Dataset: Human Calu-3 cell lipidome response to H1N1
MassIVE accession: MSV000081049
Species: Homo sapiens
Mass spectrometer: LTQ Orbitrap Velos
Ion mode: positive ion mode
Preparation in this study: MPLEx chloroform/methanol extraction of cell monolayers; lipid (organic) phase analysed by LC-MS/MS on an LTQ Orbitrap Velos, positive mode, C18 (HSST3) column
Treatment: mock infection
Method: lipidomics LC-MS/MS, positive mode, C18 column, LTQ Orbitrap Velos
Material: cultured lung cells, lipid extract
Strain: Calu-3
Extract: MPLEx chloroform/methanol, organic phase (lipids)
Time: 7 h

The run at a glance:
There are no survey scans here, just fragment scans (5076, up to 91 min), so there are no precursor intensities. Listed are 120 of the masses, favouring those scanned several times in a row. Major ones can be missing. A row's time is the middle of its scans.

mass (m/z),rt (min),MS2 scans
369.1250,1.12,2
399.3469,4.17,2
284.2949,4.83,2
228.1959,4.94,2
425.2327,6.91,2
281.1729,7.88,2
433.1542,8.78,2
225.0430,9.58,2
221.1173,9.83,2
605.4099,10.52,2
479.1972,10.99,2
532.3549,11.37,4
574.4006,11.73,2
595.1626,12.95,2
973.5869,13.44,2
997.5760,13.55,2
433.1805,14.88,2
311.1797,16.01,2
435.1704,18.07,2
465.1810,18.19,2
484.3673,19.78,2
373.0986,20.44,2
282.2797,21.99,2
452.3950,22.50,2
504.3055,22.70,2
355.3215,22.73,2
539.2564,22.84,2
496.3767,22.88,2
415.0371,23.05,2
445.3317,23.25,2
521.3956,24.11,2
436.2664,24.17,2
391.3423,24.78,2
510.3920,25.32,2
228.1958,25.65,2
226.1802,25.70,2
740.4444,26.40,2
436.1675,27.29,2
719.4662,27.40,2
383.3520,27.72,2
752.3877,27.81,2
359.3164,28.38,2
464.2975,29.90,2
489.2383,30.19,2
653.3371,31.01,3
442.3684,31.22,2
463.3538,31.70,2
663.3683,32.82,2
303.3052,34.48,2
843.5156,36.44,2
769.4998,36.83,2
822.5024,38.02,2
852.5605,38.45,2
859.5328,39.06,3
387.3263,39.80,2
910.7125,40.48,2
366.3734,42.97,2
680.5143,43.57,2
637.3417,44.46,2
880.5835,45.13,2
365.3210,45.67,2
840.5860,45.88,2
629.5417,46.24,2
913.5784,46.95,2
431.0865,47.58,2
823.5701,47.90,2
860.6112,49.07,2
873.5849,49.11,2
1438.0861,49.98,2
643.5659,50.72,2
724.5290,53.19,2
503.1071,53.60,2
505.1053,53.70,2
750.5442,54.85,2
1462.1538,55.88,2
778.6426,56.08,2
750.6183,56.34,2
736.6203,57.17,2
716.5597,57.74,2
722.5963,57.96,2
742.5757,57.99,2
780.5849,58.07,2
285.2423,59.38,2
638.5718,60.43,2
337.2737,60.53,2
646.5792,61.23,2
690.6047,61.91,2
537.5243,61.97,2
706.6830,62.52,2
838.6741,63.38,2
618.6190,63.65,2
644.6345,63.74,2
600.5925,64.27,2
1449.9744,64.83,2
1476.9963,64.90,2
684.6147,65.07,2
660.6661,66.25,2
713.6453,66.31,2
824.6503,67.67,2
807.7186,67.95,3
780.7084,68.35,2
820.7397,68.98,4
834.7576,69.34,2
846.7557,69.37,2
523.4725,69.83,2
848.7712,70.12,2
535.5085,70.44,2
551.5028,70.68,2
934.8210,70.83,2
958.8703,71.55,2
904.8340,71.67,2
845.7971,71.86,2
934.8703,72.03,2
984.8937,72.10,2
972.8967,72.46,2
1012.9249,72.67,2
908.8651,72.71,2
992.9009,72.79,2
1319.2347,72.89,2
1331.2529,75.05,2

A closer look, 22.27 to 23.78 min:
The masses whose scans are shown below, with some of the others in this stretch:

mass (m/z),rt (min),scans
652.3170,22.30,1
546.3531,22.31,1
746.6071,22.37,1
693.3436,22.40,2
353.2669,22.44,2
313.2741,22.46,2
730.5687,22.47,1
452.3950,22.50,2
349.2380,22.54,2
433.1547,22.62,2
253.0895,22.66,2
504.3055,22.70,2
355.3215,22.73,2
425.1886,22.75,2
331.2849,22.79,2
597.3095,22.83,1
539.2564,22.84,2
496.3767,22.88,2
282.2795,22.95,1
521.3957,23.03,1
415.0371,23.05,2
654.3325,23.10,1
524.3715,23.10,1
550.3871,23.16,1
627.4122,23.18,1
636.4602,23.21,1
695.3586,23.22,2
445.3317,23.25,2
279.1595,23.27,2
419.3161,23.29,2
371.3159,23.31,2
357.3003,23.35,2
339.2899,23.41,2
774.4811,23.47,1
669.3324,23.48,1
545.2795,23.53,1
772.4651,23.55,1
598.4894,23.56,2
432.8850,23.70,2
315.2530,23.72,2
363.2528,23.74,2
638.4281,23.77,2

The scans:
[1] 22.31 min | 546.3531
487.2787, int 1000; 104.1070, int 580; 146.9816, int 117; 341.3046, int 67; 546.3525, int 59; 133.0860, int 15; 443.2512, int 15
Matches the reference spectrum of LPC 18:0: C26H54NO7P, ion [M+Na]+. (lysophosphatidylcholine).
Peak assignments:
546.3525 precursor
487.2787 C23H45NaO7P+ (C3H9N lost)
341.3046 C21H41O3+
146.9816 C2H5NaO4P+
104.1070 C5H14NO+

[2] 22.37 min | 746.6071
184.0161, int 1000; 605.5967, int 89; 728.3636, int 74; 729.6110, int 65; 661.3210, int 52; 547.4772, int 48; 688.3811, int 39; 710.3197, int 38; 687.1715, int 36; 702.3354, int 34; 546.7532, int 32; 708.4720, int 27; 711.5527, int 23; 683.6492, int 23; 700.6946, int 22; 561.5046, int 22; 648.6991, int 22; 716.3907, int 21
Best ion formula, uncertain: C42H85NO7P+. Likely class: Glycerophospholipids.
Peak assignments:
184.0161 C7H7NO3P+

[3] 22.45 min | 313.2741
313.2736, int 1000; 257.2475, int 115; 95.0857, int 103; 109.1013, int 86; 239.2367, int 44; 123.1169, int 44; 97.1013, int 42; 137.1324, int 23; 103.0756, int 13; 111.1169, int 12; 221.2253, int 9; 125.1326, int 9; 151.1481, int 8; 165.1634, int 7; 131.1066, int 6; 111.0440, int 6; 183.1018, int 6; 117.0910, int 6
The ion is C19H37O3+. Likely class: Glycerolipids.
Peak assignments:
313.2736 precursor
257.2475 C16H33O2+ (C3H4O lost)
239.2367 C16H31O+ (C3H6O2 lost)
165.1634 C12H21+
151.1481 C11H19+
137.1324 C10H17+
131.1066 C7H15O2+
125.1326 C9H17+
123.1169 C9H15+
117.0910 C6H13O2+
111.1169 C8H15+
111.0440 C6H7O2+
109.1013 C8H13+
103.0756 C5H11O2+
97.1013 C7H13+
95.0857 C7H11+

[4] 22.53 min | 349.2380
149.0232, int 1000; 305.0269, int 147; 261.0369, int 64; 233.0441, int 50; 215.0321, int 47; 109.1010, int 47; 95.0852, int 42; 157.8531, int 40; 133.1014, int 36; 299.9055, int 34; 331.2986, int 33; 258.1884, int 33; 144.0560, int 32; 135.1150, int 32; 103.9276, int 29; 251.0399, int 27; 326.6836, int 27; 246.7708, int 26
C21H33O4+; most likely C21H32O4 as [M+H]+. No structure assigned. This scan alone may not settle the call.
Peak assignments:
149.0232 C8H5O3+
109.1010 C8H13+
95.0852 C7H11+

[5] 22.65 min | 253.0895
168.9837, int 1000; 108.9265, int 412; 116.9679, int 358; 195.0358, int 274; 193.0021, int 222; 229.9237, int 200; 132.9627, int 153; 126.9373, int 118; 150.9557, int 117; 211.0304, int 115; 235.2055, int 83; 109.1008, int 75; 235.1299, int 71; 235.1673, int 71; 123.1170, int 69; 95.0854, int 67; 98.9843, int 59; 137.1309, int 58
Fragments with one fitting formula: 123.1170 C9H15+, 109.1008 C8H13+, 95.0854 C7H11+. Formula: undetermined. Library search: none.

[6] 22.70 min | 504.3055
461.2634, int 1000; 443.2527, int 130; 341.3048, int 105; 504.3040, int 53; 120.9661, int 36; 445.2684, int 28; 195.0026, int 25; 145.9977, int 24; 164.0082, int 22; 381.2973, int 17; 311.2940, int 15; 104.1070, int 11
[M+Na]+ of LPE 18:0, C23H48NO7P; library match, given at the level the spectrum supports. Compound class: lysophosphatidylethanolamine.
Peak assignments:
504.3040 precursor
461.2634 C21H43NaO7P+ (C2H5N lost)
445.2684 C21H43NaO6P+ (C2H5NO lost)
443.2527 C21H41NaO6P+ (C2H7NO lost)
381.2973 C21H42NaO4+
341.3048 C21H41O3+
195.0026 C3H9NaO6P+
164.0082 C2H8NNaO4P+
145.9977 C2H6NNaO3P+
104.1070 C5H14NO+

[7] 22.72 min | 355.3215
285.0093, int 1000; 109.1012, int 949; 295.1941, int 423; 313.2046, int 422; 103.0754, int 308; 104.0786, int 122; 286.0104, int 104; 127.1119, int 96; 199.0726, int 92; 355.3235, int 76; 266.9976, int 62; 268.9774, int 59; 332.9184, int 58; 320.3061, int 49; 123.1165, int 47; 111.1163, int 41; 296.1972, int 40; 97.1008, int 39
Fragments with one fitting formula: 127.1119 C8H15O+, 109.1012 C8H13+, 103.0754 C5H11O2+. Formula: undetermined. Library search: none.

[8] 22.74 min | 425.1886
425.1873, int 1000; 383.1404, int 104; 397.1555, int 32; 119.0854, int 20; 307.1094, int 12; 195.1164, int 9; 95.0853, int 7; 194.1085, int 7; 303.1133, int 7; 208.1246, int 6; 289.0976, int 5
Precursor loses C3H6 to 383.1404. Fragments with one fitting formula: 119.0854 C9H11+, 95.0853 C7H11+. Tentative formulas, best first: C24H26FN2O4+, score 0.10. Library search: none.

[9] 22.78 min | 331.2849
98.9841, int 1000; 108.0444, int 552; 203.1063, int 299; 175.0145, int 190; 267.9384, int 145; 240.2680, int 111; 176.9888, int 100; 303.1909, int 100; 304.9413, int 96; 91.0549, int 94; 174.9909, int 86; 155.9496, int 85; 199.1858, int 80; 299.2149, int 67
Best ion formula, uncertain: C19H39O4+. This scan alone may not settle the call.

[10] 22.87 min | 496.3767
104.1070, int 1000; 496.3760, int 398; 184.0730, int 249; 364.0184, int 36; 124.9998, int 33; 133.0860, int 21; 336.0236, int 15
C25H55NO6P+; most likely C25H54NO6P as [M+H]+. No structure assigned. Likely class: Glycerophospholipids.
Structure candidates for C25H54NO6P [M+H]+, most likely first:
1-O-Hexadecyl-2-O-methyl-rac-glycero-3-phosphocholine, CCCCCCCCCCCCCCCCOCC(COP(=O)([O-])OCC[N+](C)(C)C)OC 0.10
1-O-hexadecyl-2-C-methyl-3-phosphatidylcholine, CCCCCCCCCCCCCCCCOCC(C)(O)COP(=O)([O-])OCC[N+](C)(C)C 0.06
other 0.84
Peak assignments:
496.3760 precursor
184.0730 C5H15NO4P+
104.1070 C5H14NO+

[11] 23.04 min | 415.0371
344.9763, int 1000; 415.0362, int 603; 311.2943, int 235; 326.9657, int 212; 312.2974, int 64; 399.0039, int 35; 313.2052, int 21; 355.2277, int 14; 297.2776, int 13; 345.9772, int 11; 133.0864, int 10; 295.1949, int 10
Likely inorganic or metal-containing ion.

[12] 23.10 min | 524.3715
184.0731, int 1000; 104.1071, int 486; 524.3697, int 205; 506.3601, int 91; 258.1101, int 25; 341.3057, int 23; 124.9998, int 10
lysophosphatidylcholine; LPC 18:0; C26H54NO7P; [M+H]+.
Peak assignments:
524.3697 precursor
506.3601 C26H53NO6P+ (H2O lost)
184.0731 C5H15NO4P+
104.1071 C5H14NO+

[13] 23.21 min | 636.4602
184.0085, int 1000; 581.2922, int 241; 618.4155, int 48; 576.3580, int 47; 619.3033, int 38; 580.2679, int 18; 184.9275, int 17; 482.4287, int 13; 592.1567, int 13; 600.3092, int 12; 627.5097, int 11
Best ion formula, uncertain: C33H67NO8P+.

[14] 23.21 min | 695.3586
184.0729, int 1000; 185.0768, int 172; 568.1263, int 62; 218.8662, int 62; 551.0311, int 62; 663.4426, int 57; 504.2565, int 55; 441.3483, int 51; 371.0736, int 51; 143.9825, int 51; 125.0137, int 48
Best ion formula, uncertain: C35H57N2O8P2+. Another ion of the same compound would help confirm this.
Peak assignments:
184.0729 C5H15NO4P+

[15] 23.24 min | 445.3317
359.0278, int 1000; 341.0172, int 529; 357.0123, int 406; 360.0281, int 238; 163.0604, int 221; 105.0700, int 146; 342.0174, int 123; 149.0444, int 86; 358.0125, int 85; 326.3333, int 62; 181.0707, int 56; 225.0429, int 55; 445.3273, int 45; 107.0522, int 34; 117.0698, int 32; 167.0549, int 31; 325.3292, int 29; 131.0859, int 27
Likely siloxane background ion.

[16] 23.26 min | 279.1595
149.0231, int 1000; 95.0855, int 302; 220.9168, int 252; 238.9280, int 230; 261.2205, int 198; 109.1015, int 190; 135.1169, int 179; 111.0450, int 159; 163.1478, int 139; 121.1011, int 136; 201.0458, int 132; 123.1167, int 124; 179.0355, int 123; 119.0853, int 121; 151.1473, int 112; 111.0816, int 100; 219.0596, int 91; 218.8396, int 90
C16H23O4+; most likely C16H22O4 as [M+H]+. No structure assigned. Likely class: Benzene and substituted derivatives.
Peak assignments:
163.1478 C12H19+
151.1473 C11H19+
149.0231 C8H5O3+
135.1169 C10H15+
123.1167 C9H15+
121.1011 C9H13+
119.0853 C9H11+
111.0450 C6H7O2+
109.1015 C8H13+
95.0855 C7H11+

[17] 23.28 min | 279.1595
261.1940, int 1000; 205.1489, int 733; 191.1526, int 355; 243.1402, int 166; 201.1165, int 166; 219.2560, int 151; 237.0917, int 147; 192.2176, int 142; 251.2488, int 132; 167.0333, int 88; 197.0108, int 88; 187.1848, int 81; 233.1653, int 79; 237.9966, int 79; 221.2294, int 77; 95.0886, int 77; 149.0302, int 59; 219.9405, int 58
The ion is C16H23O4+. This scan alone may not settle the call.

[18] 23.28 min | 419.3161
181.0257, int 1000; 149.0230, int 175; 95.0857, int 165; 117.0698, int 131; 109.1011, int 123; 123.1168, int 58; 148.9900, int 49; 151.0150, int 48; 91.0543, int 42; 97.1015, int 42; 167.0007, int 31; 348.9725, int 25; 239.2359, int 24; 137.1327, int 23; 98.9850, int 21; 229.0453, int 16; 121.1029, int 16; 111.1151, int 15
C26H43O4+; most likely C26H42O4 as [M+H]+. No structure assigned. Some main peaks are unassigned, so the spectrum may be mixed.

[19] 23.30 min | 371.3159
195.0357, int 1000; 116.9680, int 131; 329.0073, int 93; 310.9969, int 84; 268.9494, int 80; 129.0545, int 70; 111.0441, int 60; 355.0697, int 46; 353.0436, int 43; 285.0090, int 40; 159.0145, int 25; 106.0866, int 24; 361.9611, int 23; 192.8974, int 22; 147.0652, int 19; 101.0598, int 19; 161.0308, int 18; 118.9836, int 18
Best ion formula, uncertain: C22H43O4+. This spectrum alone may not be enough to confirm it. Some main peaks are unassigned, so the spectrum may be mixed.

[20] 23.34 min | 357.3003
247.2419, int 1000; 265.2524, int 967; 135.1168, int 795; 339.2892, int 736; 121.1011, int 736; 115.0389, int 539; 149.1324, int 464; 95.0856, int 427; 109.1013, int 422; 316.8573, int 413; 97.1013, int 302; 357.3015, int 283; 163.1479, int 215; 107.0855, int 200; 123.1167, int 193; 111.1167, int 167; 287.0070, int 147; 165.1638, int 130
C21H41O4+; most likely C21H40O4 as [M+H]+. No structure assigned.
Peak assignments:
357.3015 precursor
339.2892 C21H39O3+ (H2O lost)
265.2524 C18H33O+ (C3H8O3 lost)
247.2419 C18H31+
165.1638 C12H21+
163.1479 C12H19+
149.1324 C11H17+
135.1168 C10H15+
123.1167 C9H15+
121.1011 C9H13+
115.0389 C5H7O3+
111.1167 C8H15+
109.1013 C8H13+
107.0855 C8H11+
97.1013 C7H13+
95.0856 C7H11+

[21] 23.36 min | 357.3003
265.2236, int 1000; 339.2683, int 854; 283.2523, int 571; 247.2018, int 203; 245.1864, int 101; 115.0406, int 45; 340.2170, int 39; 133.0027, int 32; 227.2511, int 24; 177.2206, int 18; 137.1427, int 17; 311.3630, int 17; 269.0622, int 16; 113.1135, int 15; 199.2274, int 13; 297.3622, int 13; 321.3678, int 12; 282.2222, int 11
The ion is C21H41O4+. This scan alone may not settle the call. Some main peaks are unassigned, so the spectrum may be mixed.

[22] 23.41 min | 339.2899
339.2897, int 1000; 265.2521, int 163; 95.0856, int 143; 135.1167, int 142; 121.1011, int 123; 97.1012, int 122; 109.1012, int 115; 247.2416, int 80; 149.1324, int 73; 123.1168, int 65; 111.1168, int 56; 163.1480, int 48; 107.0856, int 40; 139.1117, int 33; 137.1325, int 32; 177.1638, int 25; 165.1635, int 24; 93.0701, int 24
C21H40O4, seen as [M+H-H2O]+: MG 18:1. (monoacylglycerol).
Peak assignments:
339.2897 precursor
265.2521 C18H33O+ (C3H6O2 lost)
247.2416 C18H31+ (C3H8O3 lost)
177.1638 C13H21+
165.1635 C12H21+
163.1480 C12H19+
149.1324 C11H17+
139.1117 C9H15O+
137.1325 C10H17+
135.1167 C10H15+
123.1168 C9H15+
121.1011 C9H13+
111.1168 C8H15+
109.1012 C8H13+
107.0856 C8H11+
97.1012 C7H13+
95.0856 C7H11+
93.0701 C7H9+

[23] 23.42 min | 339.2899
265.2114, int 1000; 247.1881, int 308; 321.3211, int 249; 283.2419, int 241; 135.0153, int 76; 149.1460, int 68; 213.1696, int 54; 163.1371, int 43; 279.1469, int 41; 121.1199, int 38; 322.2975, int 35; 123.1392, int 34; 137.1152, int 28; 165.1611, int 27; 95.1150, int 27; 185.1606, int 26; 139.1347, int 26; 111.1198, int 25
The ion is C21H39O3+. This scan alone may not settle the call. Some main peaks are unassigned, so the spectrum may be mixed.

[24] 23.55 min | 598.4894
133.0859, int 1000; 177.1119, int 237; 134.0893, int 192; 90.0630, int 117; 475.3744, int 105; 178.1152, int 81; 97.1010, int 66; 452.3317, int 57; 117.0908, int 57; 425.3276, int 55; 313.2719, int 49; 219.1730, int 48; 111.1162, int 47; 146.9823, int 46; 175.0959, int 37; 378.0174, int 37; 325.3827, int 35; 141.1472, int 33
C31H68NO9+; most likely C31H64O9 as [M+NH4]+. No structure assigned. Likely class: Organooxygen compounds.
Structure candidates for C31H64O9 [M+NH4]+, most likely first:
CCCCCCCCCCCCCCCOCCOCCOCCOCCOCCOCCOCCOCCO 0.46
CC(C)CCCC(C)CCCC(C)CCOCCOCCOCCOCCOCCOCCOCCOCCO 0.05
other 0.49
Peak assignments:
117.0908 C6H13O2+
111.1162 C8H15+
97.1010 C7H13+

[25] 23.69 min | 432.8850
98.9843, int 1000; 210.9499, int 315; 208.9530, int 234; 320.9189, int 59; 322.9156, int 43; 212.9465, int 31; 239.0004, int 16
Likely inorganic or metal-containing ion.

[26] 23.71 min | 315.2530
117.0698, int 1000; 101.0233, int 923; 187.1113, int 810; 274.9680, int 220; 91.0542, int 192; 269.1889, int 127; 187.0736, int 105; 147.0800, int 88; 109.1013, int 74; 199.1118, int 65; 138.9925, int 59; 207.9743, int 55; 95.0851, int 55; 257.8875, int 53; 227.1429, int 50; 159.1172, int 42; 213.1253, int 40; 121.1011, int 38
Best ion formula, uncertain: C18H35O4+. This spectrum alone may not be enough to confirm it.
Peak assignments:
159.1172 C12H15+
147.0800 C10H11O+
117.0698 C9H9+
109.1013 C8H13+
101.0233 C4H5O3+
95.0851 C7H11+
91.0542 C7H7+

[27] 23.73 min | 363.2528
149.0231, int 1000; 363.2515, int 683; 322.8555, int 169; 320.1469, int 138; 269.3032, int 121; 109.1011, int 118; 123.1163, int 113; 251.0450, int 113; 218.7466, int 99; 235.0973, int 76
C22H35O4+; most likely C22H34O4 as [M+H]+. No structure assigned. Likely class: Benzene and substituted derivatives.
Structure candidates for C22H34O4 [M+H]+, most likely first:
Diheptyl phthalate, CCCCCCCOC(=O)c1ccccc1C(=O)OCCCCCCC 0.14
Diisoheptyl phthalate, CC(C)CCCCOC(=O)c1ccccc1C(=O)OCCCCC(C)C 0.08
2-(12-methyltridecoxycarbonyl)benzoic acid, CC(C)CCCCCCCCCCCOC(=O)c1ccccc1C(=O)O 0.03
other 0.75
Peak assignments:
363.2515 precursor
235.0973 C13H15O4+
149.0231 C8H5O3+
123.1163 C9H15+
109.1011 C8H13+

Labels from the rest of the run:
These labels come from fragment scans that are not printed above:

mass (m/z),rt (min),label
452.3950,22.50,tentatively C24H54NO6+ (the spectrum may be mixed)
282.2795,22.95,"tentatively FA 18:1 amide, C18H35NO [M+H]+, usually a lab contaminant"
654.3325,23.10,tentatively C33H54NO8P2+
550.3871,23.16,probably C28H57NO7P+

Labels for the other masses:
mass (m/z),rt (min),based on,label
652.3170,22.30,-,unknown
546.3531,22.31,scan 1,"putatively LPC 18:0, C26H54NO7P [M+Na]+"
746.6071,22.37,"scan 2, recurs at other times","tentatively C42H85NO7P+ (perhaps background, or a peak's tail)"
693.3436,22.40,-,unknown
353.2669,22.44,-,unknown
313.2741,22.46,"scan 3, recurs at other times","C19H37O3+ (perhaps background, or a peak's tail)"
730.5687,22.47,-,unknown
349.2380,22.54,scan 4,probably C21H32O4 [M+H]+
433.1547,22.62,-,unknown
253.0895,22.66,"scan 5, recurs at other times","unknown (perhaps background, or a peak's tail)"
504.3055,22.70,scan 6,"putatively LPE 18:0, C23H48NO7P [M+Na]+"
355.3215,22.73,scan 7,unknown
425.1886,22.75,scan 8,unknown
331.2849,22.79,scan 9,tentatively C19H39O4+
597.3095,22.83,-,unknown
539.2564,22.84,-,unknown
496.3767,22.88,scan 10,probably C25H54NO6P [M+H]+
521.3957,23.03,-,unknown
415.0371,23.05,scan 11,probably an inorganic or metal-containing ion
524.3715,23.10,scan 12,"LPC 18:0, C26H54NO7P [M+H]+"
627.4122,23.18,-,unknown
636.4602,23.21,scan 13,tentatively C33H67NO8P+
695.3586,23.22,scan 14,tentatively C35H57N2O8P2+
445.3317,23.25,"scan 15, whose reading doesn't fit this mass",unknown
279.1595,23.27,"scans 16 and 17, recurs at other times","probably C16H22O4 [M+H]+ (perhaps background, or a peak's tail)"
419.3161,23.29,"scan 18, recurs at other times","probably C26H42O4 [M+H]+ (the spectrum may be mixed) (perhaps background, or a peak's tail)"
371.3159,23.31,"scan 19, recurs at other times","tentatively C22H43O4+ (the spectrum may be mixed) (perhaps background, or a peak's tail)"
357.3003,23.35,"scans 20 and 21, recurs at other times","probably C21H40O4 [M+H]+ (perhaps background, or a peak's tail)"
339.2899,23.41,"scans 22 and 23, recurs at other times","putatively MG 18:1, C21H40O4 [M+H-H2O]+ (perhaps background, or a peak's tail)"
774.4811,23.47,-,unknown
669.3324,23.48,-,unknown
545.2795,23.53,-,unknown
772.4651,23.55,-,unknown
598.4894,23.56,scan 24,probably C31H64O9 [M+NH4]+
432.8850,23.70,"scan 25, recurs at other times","probably an inorganic or metal-containing ion (perhaps background, or a peak's tail)"
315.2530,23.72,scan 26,tentatively C18H35O4+
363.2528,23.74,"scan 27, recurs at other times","probably C22H34O4 [M+H]+ (perhaps background, or a peak's tail)"
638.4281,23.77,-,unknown